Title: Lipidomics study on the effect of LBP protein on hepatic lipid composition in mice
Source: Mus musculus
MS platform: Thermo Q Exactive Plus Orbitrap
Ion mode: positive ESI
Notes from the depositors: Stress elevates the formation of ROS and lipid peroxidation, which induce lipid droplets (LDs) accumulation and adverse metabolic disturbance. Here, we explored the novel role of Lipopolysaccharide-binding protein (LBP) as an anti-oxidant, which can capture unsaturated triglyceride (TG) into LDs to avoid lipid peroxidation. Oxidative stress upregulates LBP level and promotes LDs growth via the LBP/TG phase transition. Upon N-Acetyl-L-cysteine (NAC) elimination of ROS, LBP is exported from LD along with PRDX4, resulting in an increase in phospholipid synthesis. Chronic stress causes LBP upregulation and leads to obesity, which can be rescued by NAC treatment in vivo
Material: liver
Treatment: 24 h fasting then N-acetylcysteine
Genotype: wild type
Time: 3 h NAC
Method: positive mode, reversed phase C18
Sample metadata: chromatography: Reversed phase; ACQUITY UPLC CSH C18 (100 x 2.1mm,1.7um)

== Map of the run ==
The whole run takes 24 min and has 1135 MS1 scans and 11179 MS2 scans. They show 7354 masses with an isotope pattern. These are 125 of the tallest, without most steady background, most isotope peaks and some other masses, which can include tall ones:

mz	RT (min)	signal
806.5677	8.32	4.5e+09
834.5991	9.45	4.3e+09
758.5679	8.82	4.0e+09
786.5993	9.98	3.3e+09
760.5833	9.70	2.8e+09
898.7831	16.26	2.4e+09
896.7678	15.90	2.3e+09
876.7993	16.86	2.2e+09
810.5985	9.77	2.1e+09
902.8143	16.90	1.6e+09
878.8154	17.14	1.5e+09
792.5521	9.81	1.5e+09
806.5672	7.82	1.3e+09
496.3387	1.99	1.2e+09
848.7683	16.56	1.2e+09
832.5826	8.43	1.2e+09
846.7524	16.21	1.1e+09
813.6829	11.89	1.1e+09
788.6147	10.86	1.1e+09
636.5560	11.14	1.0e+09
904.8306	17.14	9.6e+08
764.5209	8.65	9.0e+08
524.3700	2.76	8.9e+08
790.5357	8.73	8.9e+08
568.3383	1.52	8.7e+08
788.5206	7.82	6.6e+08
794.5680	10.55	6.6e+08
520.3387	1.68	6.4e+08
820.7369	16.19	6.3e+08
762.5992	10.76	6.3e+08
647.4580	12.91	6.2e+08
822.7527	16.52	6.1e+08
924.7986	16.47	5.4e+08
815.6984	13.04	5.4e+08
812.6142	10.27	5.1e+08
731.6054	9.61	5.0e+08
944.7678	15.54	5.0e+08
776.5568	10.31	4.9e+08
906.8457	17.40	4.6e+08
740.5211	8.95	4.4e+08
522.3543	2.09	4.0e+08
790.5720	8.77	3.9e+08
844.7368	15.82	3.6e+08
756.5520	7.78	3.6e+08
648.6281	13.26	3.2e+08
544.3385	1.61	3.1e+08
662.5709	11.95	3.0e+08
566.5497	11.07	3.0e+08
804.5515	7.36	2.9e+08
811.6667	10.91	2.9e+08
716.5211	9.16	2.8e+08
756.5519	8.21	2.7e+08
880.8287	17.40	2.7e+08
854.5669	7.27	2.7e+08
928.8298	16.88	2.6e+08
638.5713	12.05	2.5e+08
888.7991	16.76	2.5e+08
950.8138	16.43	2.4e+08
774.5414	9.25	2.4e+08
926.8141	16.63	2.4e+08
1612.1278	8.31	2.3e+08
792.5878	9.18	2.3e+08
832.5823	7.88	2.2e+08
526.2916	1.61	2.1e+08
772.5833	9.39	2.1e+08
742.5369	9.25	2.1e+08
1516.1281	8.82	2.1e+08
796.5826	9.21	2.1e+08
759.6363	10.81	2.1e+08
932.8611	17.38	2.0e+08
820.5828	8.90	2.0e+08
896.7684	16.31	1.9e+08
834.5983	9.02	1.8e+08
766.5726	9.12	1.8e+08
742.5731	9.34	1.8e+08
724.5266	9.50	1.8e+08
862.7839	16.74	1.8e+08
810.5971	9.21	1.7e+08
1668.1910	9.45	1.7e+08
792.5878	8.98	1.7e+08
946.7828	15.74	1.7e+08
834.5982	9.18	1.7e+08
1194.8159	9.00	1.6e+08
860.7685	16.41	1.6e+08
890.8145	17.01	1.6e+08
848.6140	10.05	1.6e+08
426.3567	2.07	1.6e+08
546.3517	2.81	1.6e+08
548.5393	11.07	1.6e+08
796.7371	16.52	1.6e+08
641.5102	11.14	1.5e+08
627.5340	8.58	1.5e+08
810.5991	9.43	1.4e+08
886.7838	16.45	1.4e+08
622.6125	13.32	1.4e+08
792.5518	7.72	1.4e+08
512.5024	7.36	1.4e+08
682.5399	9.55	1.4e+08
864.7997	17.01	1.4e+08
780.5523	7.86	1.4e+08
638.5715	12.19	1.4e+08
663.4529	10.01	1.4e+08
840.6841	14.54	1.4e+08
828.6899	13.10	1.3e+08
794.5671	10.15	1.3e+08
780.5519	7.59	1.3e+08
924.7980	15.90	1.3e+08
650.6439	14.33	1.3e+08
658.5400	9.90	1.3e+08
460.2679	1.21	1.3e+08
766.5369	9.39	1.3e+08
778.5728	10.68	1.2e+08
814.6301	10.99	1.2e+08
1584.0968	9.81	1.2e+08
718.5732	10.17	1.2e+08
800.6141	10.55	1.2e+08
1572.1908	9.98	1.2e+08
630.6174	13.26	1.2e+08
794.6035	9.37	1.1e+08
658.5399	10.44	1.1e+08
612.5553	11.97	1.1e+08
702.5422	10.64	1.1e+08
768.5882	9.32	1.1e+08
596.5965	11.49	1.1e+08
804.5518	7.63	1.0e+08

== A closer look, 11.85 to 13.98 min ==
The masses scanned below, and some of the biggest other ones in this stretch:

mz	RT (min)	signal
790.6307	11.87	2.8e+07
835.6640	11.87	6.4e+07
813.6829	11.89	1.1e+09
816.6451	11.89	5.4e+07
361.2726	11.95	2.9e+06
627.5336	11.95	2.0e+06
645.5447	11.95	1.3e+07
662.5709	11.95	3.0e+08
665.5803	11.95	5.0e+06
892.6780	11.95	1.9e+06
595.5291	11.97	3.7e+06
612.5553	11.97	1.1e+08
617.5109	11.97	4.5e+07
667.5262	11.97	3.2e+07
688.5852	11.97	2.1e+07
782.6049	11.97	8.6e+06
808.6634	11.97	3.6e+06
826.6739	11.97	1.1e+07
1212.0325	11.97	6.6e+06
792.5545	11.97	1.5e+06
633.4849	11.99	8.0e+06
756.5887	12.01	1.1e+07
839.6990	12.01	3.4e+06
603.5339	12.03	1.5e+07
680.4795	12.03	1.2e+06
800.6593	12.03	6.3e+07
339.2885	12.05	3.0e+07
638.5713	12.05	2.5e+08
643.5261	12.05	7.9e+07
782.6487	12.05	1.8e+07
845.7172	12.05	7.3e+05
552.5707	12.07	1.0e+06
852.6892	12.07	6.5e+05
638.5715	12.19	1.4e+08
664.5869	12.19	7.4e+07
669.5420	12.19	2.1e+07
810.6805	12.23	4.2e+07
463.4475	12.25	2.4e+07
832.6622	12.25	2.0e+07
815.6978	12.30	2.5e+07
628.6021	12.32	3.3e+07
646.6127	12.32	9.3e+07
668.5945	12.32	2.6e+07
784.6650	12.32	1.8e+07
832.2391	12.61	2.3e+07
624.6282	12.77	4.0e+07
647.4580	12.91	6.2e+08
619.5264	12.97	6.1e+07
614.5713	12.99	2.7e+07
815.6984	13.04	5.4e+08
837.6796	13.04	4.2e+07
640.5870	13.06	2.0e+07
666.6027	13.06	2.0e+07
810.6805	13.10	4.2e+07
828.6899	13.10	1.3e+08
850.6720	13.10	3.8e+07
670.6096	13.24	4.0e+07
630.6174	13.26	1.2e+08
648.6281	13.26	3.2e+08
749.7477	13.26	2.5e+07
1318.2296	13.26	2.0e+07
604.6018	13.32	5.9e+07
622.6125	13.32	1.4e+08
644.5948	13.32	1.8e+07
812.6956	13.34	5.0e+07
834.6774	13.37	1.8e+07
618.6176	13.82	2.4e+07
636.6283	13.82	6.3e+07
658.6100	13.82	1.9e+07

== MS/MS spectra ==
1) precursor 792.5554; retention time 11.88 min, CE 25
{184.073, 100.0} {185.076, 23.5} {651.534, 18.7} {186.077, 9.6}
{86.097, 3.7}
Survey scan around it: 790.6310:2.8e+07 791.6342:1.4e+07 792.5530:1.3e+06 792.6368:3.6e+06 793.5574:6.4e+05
The ion is C45H79NO8P+. Likely class: Glycerophospholipids.
Peak assignments:
- m/z 184.073 C5H15NO4P+

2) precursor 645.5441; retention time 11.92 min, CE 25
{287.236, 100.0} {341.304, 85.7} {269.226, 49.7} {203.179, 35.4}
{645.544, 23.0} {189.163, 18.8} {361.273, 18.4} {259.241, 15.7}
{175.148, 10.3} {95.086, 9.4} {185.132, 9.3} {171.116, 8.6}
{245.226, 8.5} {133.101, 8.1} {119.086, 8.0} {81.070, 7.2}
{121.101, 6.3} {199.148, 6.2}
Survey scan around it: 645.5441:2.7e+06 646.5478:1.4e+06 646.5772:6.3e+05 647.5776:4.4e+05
The ion is C41H73O5+.

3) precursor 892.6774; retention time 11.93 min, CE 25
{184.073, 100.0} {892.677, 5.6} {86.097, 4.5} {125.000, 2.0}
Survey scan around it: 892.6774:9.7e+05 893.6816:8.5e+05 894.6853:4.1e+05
Lipid PC 44:5 (C52H94NO8P, [M+H]+); chains and positions are not fixed.
Peak assignments:
- m/z 892.677 precursor
- m/z 184.073 C5H15NO4P+
- m/z 86.097 C5H12N+

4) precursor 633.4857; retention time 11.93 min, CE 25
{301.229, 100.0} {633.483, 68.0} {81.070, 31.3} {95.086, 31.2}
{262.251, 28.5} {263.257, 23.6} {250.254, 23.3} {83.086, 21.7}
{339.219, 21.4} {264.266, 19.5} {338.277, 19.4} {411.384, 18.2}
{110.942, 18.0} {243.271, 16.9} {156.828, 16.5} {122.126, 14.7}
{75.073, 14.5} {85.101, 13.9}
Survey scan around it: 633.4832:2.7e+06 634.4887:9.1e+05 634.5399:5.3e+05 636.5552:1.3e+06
By mass alone: 95.086 C7H11+, 85.101 C6H13+, 83.086 C6H11+, 81.070 C6H9+.

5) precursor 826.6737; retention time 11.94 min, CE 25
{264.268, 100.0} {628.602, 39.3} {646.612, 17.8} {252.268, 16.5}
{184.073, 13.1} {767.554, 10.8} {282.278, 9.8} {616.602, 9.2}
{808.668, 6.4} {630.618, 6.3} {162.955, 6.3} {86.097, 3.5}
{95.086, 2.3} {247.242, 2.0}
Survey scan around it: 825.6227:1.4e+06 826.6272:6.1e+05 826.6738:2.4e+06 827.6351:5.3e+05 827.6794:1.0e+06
Lipid HexCer 42:2;O3 (C48H91NO9, [M+H]+); chains and positions are not fixed.
Peak assignments:
- m/z 808.668 C48H90NO8+ (H2O lost)
- m/z 646.612 C42H80NO3+
- m/z 630.618 C42H80NO2+
- m/z 628.602 C42H78NO2+
- m/z 616.602 C41H78NO2+
- m/z 282.278 C18H36NO+
- m/z 264.268 C18H34N+
- m/z 252.268 C17H34N+

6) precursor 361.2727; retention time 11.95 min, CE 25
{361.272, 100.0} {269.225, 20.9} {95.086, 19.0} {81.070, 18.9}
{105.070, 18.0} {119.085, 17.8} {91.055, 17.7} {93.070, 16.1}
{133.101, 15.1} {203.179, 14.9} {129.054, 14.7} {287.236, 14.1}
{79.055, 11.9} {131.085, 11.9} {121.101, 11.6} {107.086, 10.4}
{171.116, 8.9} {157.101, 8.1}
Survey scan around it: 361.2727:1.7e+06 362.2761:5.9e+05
The ion is C23H37O3+. Possibly formed in the source.
Peak assignments:
- m/z 361.272 precursor
- m/z 203.179 C15H23+
- m/z 157.101 C12H13+
- m/z 133.101 C10H13+
- m/z 131.085 C10H11+
- m/z 129.054 C6H9O3+
- m/z 121.101 C9H13+
- m/z 119.085 C9H11+
- m/z 107.086 C8H11+
- m/z 105.070 C8H9+
- m/z 95.086 C7H11+
- m/z 93.070 C7H9+
- m/z 91.055 C7H7+
- m/z 81.070 C6H9+
- m/z 79.055 C6H7+

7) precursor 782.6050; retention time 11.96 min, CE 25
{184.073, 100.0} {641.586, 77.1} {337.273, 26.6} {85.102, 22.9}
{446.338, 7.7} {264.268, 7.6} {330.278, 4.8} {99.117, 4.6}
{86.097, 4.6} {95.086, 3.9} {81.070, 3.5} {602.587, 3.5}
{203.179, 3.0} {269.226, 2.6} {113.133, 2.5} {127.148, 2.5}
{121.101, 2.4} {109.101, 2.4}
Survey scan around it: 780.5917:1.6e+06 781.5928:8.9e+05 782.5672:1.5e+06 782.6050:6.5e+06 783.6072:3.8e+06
The ion is C45H85NO7P+. Likely class: Glycerophospholipids.
Peak assignments:
- m/z 641.586 C43H77O3+
- m/z 446.338 C24H49NO4P+
- m/z 184.073 C5H15NO4P+
- m/z 99.117 C7H15+
- m/z 86.097 C5H12N+
- m/z 85.102 C6H13+

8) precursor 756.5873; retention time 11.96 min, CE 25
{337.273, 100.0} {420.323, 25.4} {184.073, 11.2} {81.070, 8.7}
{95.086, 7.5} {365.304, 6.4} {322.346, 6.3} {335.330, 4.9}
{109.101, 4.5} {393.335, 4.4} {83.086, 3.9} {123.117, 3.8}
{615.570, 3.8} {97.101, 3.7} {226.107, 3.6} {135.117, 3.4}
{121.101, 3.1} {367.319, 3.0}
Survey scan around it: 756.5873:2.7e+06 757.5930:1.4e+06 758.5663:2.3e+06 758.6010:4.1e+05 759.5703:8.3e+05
The ion is C43H83NO7P+.

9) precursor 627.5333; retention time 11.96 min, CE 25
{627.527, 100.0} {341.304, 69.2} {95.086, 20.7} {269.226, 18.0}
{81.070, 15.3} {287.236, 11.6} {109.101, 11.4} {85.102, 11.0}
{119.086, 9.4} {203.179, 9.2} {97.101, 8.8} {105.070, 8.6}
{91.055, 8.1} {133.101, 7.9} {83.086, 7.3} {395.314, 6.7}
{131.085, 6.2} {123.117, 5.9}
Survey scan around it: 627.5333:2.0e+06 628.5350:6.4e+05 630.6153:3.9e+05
By mass alone: 133.101 C10H13+, 131.085 C10H11+, 123.117 C9H15+, 119.086 C9H11+, 109.101 C8H13+, 105.070 C8H9+, 97.101 C7H13+, 95.086 C7H11+, 91.055 C7H7+, 85.102 C6H13+, 83.086 C6H11+, 81.070 C6H9+.

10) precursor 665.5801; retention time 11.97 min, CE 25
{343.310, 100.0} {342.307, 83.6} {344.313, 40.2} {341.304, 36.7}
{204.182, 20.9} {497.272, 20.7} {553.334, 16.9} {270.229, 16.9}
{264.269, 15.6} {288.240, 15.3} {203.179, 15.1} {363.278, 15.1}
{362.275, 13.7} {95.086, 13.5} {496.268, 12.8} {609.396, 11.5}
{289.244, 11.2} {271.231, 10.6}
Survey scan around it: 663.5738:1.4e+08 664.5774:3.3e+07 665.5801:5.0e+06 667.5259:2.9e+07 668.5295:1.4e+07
Ion formula probably C40H77N2O5+. This ion alone may not settle the call.

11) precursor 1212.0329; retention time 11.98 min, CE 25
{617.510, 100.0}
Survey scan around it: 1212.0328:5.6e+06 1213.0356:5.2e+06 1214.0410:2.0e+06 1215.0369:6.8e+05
The ion is C74H140NaO10+. This ion alone may not settle the call. Much of the strong signal is not assigned to this ion.

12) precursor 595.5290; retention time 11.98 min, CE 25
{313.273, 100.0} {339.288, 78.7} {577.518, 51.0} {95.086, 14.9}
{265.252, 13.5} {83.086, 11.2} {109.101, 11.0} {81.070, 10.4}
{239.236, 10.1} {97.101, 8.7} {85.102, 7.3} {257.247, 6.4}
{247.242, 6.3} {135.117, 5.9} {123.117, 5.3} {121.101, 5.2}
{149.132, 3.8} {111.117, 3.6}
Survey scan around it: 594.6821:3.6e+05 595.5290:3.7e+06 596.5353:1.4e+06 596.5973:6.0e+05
The ion is C37H71O5+. Likely class: Glycerolipids.
Peak assignments:
- m/z 577.518 C37H69O4+ (H2O lost)
- m/z 339.288 C21H39O3+
- m/z 257.247 C16H33O2+
- m/z 247.242 C18H31+
- m/z 239.236 C16H31O+
- m/z 135.117 C10H15+
- m/z 123.117 C9H15+
- m/z 121.101 C9H13+
- m/z 109.101 C8H13+
- m/z 97.101 C7H13+
- m/z 95.086 C7H11+
- m/z 85.102 C6H13+
- m/z 83.086 C6H11+
- m/z 81.070 C6H9+

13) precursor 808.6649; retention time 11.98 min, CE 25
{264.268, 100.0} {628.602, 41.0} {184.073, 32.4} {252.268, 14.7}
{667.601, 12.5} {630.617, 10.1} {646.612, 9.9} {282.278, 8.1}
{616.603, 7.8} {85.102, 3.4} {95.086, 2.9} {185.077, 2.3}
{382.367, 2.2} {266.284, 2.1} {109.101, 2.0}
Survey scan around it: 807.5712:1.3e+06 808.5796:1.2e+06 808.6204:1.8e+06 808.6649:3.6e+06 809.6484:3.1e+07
Fragments are those of a hexosylceramide. Mass fits HexCer 18:1;O2/24:2, C48H89NO8, as [M+H]+.
Peak assignments:
- m/z 667.601 C45H79O3+
- m/z 646.612 C42H80NO3+
- m/z 630.617 C42H80NO2+
- m/z 628.602 C42H78NO2+
- m/z 616.603 C41H78NO2+
- m/z 282.278 C18H36NO+
- m/z 264.268 C18H34N+

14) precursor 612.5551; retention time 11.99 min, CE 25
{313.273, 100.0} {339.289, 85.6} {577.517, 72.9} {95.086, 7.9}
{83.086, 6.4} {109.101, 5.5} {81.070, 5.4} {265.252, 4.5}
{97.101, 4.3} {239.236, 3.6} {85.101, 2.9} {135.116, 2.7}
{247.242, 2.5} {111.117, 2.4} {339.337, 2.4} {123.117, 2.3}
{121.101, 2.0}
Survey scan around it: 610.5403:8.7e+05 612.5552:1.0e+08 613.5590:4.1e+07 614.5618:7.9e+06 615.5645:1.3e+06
Comes out with scan 12, and the two masses fit one molecule, C37H70O5, as [M+H]+ there and [M+NH4]+ here. Level 3: DG 16:0_18:1 | C37H70O5 | [M+NH4]+.
Peak assignments:
- m/z 339.289 C21H39O3+
- m/z 109.101 C8H13+
- m/z 97.101 C7H13+
- m/z 95.086 C7H11+
- m/z 83.086 C6H11+
- m/z 81.070 C6H9+

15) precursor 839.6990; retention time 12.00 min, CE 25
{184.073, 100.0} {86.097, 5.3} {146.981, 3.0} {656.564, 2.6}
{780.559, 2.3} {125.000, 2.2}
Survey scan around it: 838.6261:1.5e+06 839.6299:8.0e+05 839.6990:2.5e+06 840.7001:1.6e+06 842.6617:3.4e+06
C49H96N2O6P+; most likely C49H95N2O6P as [M+H]+. No structure assigned.
Peak assignments:
- m/z 184.073 C5H15NO4P+
- m/z 86.097 C5H12N+

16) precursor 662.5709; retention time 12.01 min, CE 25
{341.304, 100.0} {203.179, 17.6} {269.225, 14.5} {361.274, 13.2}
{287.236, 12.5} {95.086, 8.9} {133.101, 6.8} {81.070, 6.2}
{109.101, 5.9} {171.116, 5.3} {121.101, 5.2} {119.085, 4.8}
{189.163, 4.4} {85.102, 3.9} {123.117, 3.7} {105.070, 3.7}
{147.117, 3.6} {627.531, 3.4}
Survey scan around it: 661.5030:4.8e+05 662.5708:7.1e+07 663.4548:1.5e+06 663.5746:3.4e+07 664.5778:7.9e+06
Elutes with scan 2, and the two masses fit one molecule, C41H72O5, as [M+H]+ there and [M+NH4]+ here. [M+NH4]+ of DG 18:0_20:4, C41H72O5; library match, given at the level the spectrum supports. Compound class: diacylglycerol.
Peak assignments:
- m/z 361.274 C23H37O3+
- m/z 341.304 C21H41O3+
- m/z 203.179 C15H23+
- m/z 171.116 C13H15+
- m/z 147.117 C11H15+
- m/z 133.101 C10H13+
- m/z 123.117 C9H15+
- m/z 121.101 C9H13+
- m/z 119.085 C9H11+
- m/z 109.101 C8H13+
- m/z 105.070 C8H9+
- m/z 95.086 C7H11+

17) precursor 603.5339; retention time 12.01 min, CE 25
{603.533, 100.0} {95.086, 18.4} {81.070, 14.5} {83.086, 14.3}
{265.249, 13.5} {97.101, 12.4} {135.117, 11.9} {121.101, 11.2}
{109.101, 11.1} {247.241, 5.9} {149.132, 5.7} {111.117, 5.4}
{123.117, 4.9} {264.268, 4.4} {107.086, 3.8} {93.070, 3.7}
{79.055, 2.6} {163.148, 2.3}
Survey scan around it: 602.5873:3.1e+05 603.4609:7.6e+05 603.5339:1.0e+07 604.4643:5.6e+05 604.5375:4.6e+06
The ion is C39H71O4+. Likely class: Glycerolipids.
Peak assignments:
- m/z 603.533 precursor
- m/z 247.241 C18H31+
- m/z 163.148 C12H19+
- m/z 149.132 C11H17+
- m/z 135.117 C10H15+
- m/z 123.117 C9H15+
- m/z 121.101 C9H13+
- m/z 111.117 C8H15+
- m/z 109.101 C8H13+
- m/z 107.086 C8H11+
- m/z 97.101 C7H13+
- m/z 95.086 C7H11+
- m/z 93.070 C7H9+
- m/z 83.086 C6H11+
- m/z 81.070 C6H9+
- m/z 79.055 C6H7+

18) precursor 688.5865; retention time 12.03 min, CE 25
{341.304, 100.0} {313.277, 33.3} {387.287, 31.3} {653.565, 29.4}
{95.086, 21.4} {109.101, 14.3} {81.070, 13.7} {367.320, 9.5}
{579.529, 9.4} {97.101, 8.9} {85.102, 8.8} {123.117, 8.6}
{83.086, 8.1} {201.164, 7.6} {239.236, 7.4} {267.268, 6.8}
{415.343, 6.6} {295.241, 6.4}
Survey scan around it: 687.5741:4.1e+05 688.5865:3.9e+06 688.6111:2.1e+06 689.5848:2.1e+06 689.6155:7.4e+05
The ion is C43H78NO5+. Likely class: Glycerolipids.
Peak assignments:
- m/z 415.343 C24H47O5+
- m/z 367.320 C23H43O3+
- m/z 341.304 C21H41O3+
- m/z 313.277 C22H35N+•
- m/z 267.268 C18H35O+
- m/z 201.164 C15H21+
- m/z 123.117 C9H15+
- m/z 109.101 C8H13+
- m/z 97.101 C7H13+
- m/z 95.086 C7H11+
- m/z 85.102 C6H13+
- m/z 83.086 C6H11+
- m/z 81.070 C6H9+

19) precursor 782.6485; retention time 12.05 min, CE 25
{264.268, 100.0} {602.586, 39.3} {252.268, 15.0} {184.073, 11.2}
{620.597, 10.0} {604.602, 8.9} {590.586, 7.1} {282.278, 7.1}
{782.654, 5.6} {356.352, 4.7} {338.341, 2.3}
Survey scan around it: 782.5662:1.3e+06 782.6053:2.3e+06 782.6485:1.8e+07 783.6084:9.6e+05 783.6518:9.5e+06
Lipid: HexCer 18:1;O2/22:1 (C46H87NO8, [M+H]+).
Peak assignments:
- m/z 782.654 precursor
- m/z 620.597 C40H78NO3+
- m/z 604.602 C40H78NO2+
- m/z 602.586 C40H76NO2+
- m/z 590.586 C39H76NO2+
- m/z 356.352 C22H46NO2+
- m/z 282.278 C18H36NO+
- m/z 264.268 C18H34N+
- m/z 252.268 C17H34N+

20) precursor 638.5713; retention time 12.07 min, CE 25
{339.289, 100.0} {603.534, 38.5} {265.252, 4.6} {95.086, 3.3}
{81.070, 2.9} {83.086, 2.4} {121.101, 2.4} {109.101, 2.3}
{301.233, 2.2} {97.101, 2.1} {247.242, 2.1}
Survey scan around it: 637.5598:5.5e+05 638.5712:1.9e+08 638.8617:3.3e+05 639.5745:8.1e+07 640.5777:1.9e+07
DG 18:1_18:1, C39H72O5, [M+NH4]+; diacylglycerol by its class-specific fragments.
Peak assignments:
- m/z 603.534 C39H71O4+ (H2O + NH3 lost)
- m/z 339.289 C21H39O3+
- m/z 265.252 C18H33O+

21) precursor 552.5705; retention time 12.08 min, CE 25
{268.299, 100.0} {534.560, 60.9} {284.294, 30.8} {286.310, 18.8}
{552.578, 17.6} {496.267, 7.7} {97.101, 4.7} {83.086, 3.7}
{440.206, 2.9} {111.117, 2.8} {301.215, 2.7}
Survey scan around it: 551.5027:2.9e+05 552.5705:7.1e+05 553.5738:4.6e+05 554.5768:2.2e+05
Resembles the [M+H]+ spectrum of Cer 38:0;O2 (m/z 596.5976); the precursor differs by -C2H4O. So [M+H]+ of C36H73NO2. Treat the relationship as a lead only.
Peak assignments:
- m/z 552.578 precursor
- m/z 534.560 C36H72NO+ (H2O lost)
- m/z 286.310 C18H40NO+
- m/z 284.294 C18H38NO+
- m/z 268.299 C18H38N+
- m/z 111.117 C8H15+
- m/z 97.101 C7H13+

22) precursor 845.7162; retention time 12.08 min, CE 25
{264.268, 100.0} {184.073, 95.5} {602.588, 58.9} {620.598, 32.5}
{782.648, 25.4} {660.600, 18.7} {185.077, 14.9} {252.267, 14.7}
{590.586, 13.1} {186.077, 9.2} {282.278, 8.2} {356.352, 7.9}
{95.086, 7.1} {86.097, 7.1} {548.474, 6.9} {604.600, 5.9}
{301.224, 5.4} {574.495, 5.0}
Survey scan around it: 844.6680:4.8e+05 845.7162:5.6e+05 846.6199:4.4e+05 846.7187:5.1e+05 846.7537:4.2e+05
By mass alone: 95.086 C7H11+, 86.097 C5H12N+.

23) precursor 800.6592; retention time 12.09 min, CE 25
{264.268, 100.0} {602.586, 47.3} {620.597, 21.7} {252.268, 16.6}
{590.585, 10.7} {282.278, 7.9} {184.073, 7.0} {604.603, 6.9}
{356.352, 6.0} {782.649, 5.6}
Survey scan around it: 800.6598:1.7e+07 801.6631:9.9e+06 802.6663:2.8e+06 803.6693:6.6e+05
C46H90NO9+; most likely C46H89NO9 as [M+H]+. No structure assigned. Likely class: Fatty Acyls.
Peak assignments:
- m/z 782.649 C46H88NO8+ (H2O lost)
- m/z 620.597 C40H78NO3+
- m/z 604.603 C40H78NO2+
- m/z 602.586 C40H76NO2+
- m/z 356.352 C22H46NO2+
- m/z 282.278 C18H36NO+
- m/z 264.268 C18H34N+
- m/z 252.268 C17H34N+

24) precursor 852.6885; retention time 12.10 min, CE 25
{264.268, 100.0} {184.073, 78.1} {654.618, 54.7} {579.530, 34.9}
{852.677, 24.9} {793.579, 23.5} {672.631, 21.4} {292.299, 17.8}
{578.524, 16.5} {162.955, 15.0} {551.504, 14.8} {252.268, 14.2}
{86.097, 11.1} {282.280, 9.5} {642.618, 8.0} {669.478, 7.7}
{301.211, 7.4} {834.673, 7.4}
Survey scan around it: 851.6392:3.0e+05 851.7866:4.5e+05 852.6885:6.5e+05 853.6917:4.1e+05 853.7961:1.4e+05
Ion formula probably C47H96N3NaO6P+. This ion alone may not settle the call.
Peak assignments:
- m/z 578.524 C33H69N3NaO3+
- m/z 292.299 C18H39NNa+
- m/z 282.280 C18H36NO+
- m/z 264.268 C18H34N+
- m/z 252.268 C17H34N+
- m/z 86.097 C5H12N+

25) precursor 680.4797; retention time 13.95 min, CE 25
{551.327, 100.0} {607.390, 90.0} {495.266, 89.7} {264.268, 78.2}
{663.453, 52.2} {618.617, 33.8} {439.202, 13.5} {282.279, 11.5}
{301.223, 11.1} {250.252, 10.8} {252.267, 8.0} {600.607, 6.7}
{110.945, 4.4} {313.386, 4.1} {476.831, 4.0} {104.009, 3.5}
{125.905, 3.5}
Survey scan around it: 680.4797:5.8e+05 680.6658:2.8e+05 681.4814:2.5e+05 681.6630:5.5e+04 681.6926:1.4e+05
Ion formula probably C42H67NO4P+.
Ranked candidates for C42H63O4P [M+NH4]+:
- Tris(2,4-di-tert-butylphenyl)phosphate, CC(C)(C)c1ccc(OP(=O)(Oc2ccc(C(C)(C)C)cc2C(C)(C)C)Oc2ccc(C(C)(C)C)cc2C(C)(C)C)c(C(C)(C)C)c1 (0.18)
- tris(3,5-ditert-butylphenyl) phosphate, CC(C)(C)c1cc(OP(=O)(Oc2cc(C(C)(C)C)cc(C(C)(C)C)c2)Oc2cc(C(C)(C)C)cc(C(C)(C)C)c2)cc(C(C)(C)C)c1 (0.06)
- none of these (0.76)
Peak assignments:
- m/z 663.453 C42H64O4P+ (NH3 lost)
- m/z 607.390 C38H56O4P+ (C4H11N lost)
- m/z 551.327 C34H48O4P+
- m/z 495.266 C30H40O4P+
- m/z 282.279 C18H36NO+

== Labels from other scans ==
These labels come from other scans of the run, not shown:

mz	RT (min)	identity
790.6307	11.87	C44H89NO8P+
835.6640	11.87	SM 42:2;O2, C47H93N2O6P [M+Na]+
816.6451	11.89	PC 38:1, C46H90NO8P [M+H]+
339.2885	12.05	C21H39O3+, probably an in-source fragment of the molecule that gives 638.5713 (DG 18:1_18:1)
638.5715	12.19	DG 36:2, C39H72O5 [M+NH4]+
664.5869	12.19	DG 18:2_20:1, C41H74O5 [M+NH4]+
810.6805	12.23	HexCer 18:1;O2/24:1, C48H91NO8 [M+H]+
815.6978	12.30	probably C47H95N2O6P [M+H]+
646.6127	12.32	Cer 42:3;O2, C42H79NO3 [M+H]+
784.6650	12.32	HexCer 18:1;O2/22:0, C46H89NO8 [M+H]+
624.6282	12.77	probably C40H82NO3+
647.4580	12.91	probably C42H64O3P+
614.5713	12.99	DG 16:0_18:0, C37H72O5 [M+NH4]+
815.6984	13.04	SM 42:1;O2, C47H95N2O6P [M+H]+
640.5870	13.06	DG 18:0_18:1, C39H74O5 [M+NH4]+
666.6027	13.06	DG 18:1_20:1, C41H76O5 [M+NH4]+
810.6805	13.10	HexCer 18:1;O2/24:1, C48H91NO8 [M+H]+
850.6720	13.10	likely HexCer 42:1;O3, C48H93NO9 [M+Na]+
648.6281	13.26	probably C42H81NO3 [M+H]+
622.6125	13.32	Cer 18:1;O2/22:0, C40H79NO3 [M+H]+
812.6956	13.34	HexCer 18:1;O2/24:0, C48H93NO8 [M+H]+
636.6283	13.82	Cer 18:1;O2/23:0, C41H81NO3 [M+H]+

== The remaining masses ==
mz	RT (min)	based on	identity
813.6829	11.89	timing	probably [M+H]+ of the molecule that gives 835.6640 (SM 42:2;O2)
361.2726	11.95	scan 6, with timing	C23H37O3+, probably an in-source fragment of the molecule that gives 662.5709 (putatively DG 18:0_20:4)
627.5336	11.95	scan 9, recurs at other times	unknown (perhaps background, or a peak's tail)
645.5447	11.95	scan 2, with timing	probably [M+H]+ of the molecule that gives 662.5709 (putatively DG 18:0_20:4)
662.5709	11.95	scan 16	putatively DG 18:0_20:4, C41H72O5 [M+NH4]+
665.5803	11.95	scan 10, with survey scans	probably an isotope peak of 662.5709, and not the ion that its scan alone suggests
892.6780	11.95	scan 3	PC 44:5, C52H94NO8P [M+H]+
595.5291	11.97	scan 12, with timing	probably [M+H]+ of the molecule that gives 612.5553 (DG 16:0_18:1)
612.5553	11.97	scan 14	DG 16:0_18:1, C37H70O5 [M+NH4]+
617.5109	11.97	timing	probably [M+Na]+ of the molecule that gives 612.5553 (DG 16:0_18:1)
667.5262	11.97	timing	probably [M+Na]+ of the molecule that gives 662.5709 (putatively DG 18:0_20:4)
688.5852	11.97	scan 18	C43H78NO5+
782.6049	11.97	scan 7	C45H85NO7P+
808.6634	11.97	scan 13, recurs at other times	HexCer 18:1;O2/24:2, C48H89NO8 [M+H]+ (perhaps background, or a peak's tail)
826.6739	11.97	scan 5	HexCer 42:2;O3, C48H91NO9 [M+H]+
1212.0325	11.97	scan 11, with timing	probably [2M+Na]+ of the molecule that gives 612.5553 (DG 16:0_18:1)
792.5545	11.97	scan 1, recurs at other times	C45H79NO8P+ (perhaps background, or a peak's tail)
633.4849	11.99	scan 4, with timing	probably [M+K]+ of the molecule that gives 612.5553 (DG 16:0_18:1)
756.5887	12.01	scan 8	probably C43H83NO7P+
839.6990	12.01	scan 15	probably C49H95N2O6P [M+H]+
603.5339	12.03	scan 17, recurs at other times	C39H71O4+ (perhaps background, or a peak's tail)
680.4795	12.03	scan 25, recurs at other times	tentatively C42H67NO4P+ (perhaps background, or a peak's tail)
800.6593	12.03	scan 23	probably C46H89NO9 [M+H]+
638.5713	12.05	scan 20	DG 18:1_18:1, C39H72O5 [M+NH4]+
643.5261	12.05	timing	probably [M+Na]+ of the molecule that gives 638.5713 (DG 18:1_18:1)
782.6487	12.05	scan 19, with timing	HexCer 18:1;O2/22:1, C46H87NO8 [M+H]+, though it may just be [M+H-H2O]+ of the molecule that gives 800.6593 (C46H89NO9)
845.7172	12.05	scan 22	unknown
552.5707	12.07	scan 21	probably C36H73NO2 [M+H]+
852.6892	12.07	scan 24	tentatively C47H96N3NaO6P+
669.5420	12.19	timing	probably [M+Na]+ of the molecule that gives 664.5869 (DG 18:2_20:1)
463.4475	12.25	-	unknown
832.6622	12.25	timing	probably [M+Na]+ of the molecule that gives 810.6805 (HexCer 18:1;O2/24:1)
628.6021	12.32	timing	probably [M+H-H2O]+ of the molecule that gives 646.6127 (Cer 42:3;O2)
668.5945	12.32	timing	probably [M+Na]+ of the molecule that gives 646.6127 (Cer 42:3;O2)
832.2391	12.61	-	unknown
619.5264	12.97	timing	probably [M+Na]+ of the molecule that gives 614.5713 (DG 16:0_18:0)
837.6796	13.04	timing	probably [M+Na]+ of the molecule that gives 815.6984 (SM 42:1;O2)
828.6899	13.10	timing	probably [M+H]+ of the molecule that gives 850.6720 (likely HexCer 42:1;O3)
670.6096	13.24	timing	probably [M+Na]+ of the molecule that gives 648.6281 (C42H81NO3)
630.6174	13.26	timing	probably [M+H-H2O]+ of the molecule that gives 648.6281 (C42H81NO3)
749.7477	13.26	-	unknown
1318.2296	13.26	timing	probably [2M+Na]+ of the molecule that gives 648.6281 (C42H81NO3)
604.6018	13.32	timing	probably [M+H-H2O]+ of the molecule that gives 622.6125 (Cer 18:1;O2/22:0)
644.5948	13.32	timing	probably [M+Na]+ of the molecule that gives 622.6125 (Cer 18:1;O2/22:0)
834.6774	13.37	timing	probably [M+Na]+ of the molecule that gives 812.6956 (HexCer 18:1;O2/24:0)
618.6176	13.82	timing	probably [M+H-H2O]+ of the molecule that gives 636.6283 (Cer 18:1;O2/23:0)
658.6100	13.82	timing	probably [M+Na]+ of the molecule that gives 636.6283 (Cer 18:1;O2/23:0)

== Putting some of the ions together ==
- At 11.87 min, 2 masses probably come from one molecule, SM 42:2;O2 (C47H93N2O6P): 835.6640 [M+Na]+ and 813.6829 [M+H]+.
- At 11.95 min, 4 masses probably come from one molecule, putatively DG 18:0_20:4 (C41H72O5): 662.5709 [M+NH4]+, 645.5447 [M+H]+, 667.5262 [M+Na]+ and 361.2726 fragment.
- At 11.97 min, 5 masses probably come from one molecule, DG 16:0_18:1 (C37H70O5): 612.5553 [M+NH4]+, 595.5291 [M+H]+, 617.5109 [M+Na]+, 633.4849 [M+K]+ and 1212.0325 [2M+Na]+.
- At 12.05 min, 3 masses probably come from one molecule, DG 18:1_18:1 (C39H72O5): 638.5713 [M+NH4]+, 643.5261 [M+Na]+ and 339.2885 fragment.
- At 12.19 min, 2 masses probably come from one molecule, DG 18:2_20:1 (C41H74O5): 664.5869 [M+NH4]+ and 669.5420 [M+Na]+.
- At 12.23 min, 2 masses probably come from one molecule, HexCer 18:1;O2/24:1 (C48H91NO8): 810.6805 [M+H]+ and 832.6622 [M+Na]+.
- At 12.32 min, 3 masses probably come from one molecule, Cer 42:3;O2 (C42H79NO3): 646.6127 [M+H]+, 668.5945 [M+Na]+ and 628.6021 [M+H-H2O]+.
- At 12.99 min, 2 masses probably come from one molecule, DG 16:0_18:0 (C37H72O5): 614.5713 [M+NH4]+ and 619.5264 [M+Na]+.
- At 13.04 min, 2 masses probably come from one molecule, SM 42:1;O2 (C47H95N2O6P): 815.6984 [M+H]+ and 837.6796 [M+Na]+.
- At 13.10 min, 2 masses probably come from one molecule, likely HexCer 42:1;O3 (C48H93NO9): 850.6720 [M+Na]+ and 828.6899 [M+H]+.
- At 13.26 min, 4 masses probably come from one molecule, C42H81NO3: 648.6281 [M+H]+, 670.6096 [M+Na]+, 630.6174 [M+H-H2O]+ and 1318.2296 [2M+Na]+.
- At 13.32 min, 3 masses probably come from one molecule, Cer 18:1;O2/22:0 (C40H79NO3): 622.6125 [M+H]+, 644.5948 [M+Na]+ and 604.6018 [M+H-H2O]+.
- At 13.34 min, 2 masses probably come from one molecule, HexCer 18:1;O2/24:0 (C48H93NO8): 812.6956 [M+H]+ and 834.6774 [M+Na]+.
- At 13.82 min, 3 masses probably come from one molecule, Cer 18:1;O2/23:0 (C41H81NO3): 636.6283 [M+H]+, 658.6100 [M+Na]+ and 618.6176 [M+H-H2O]+.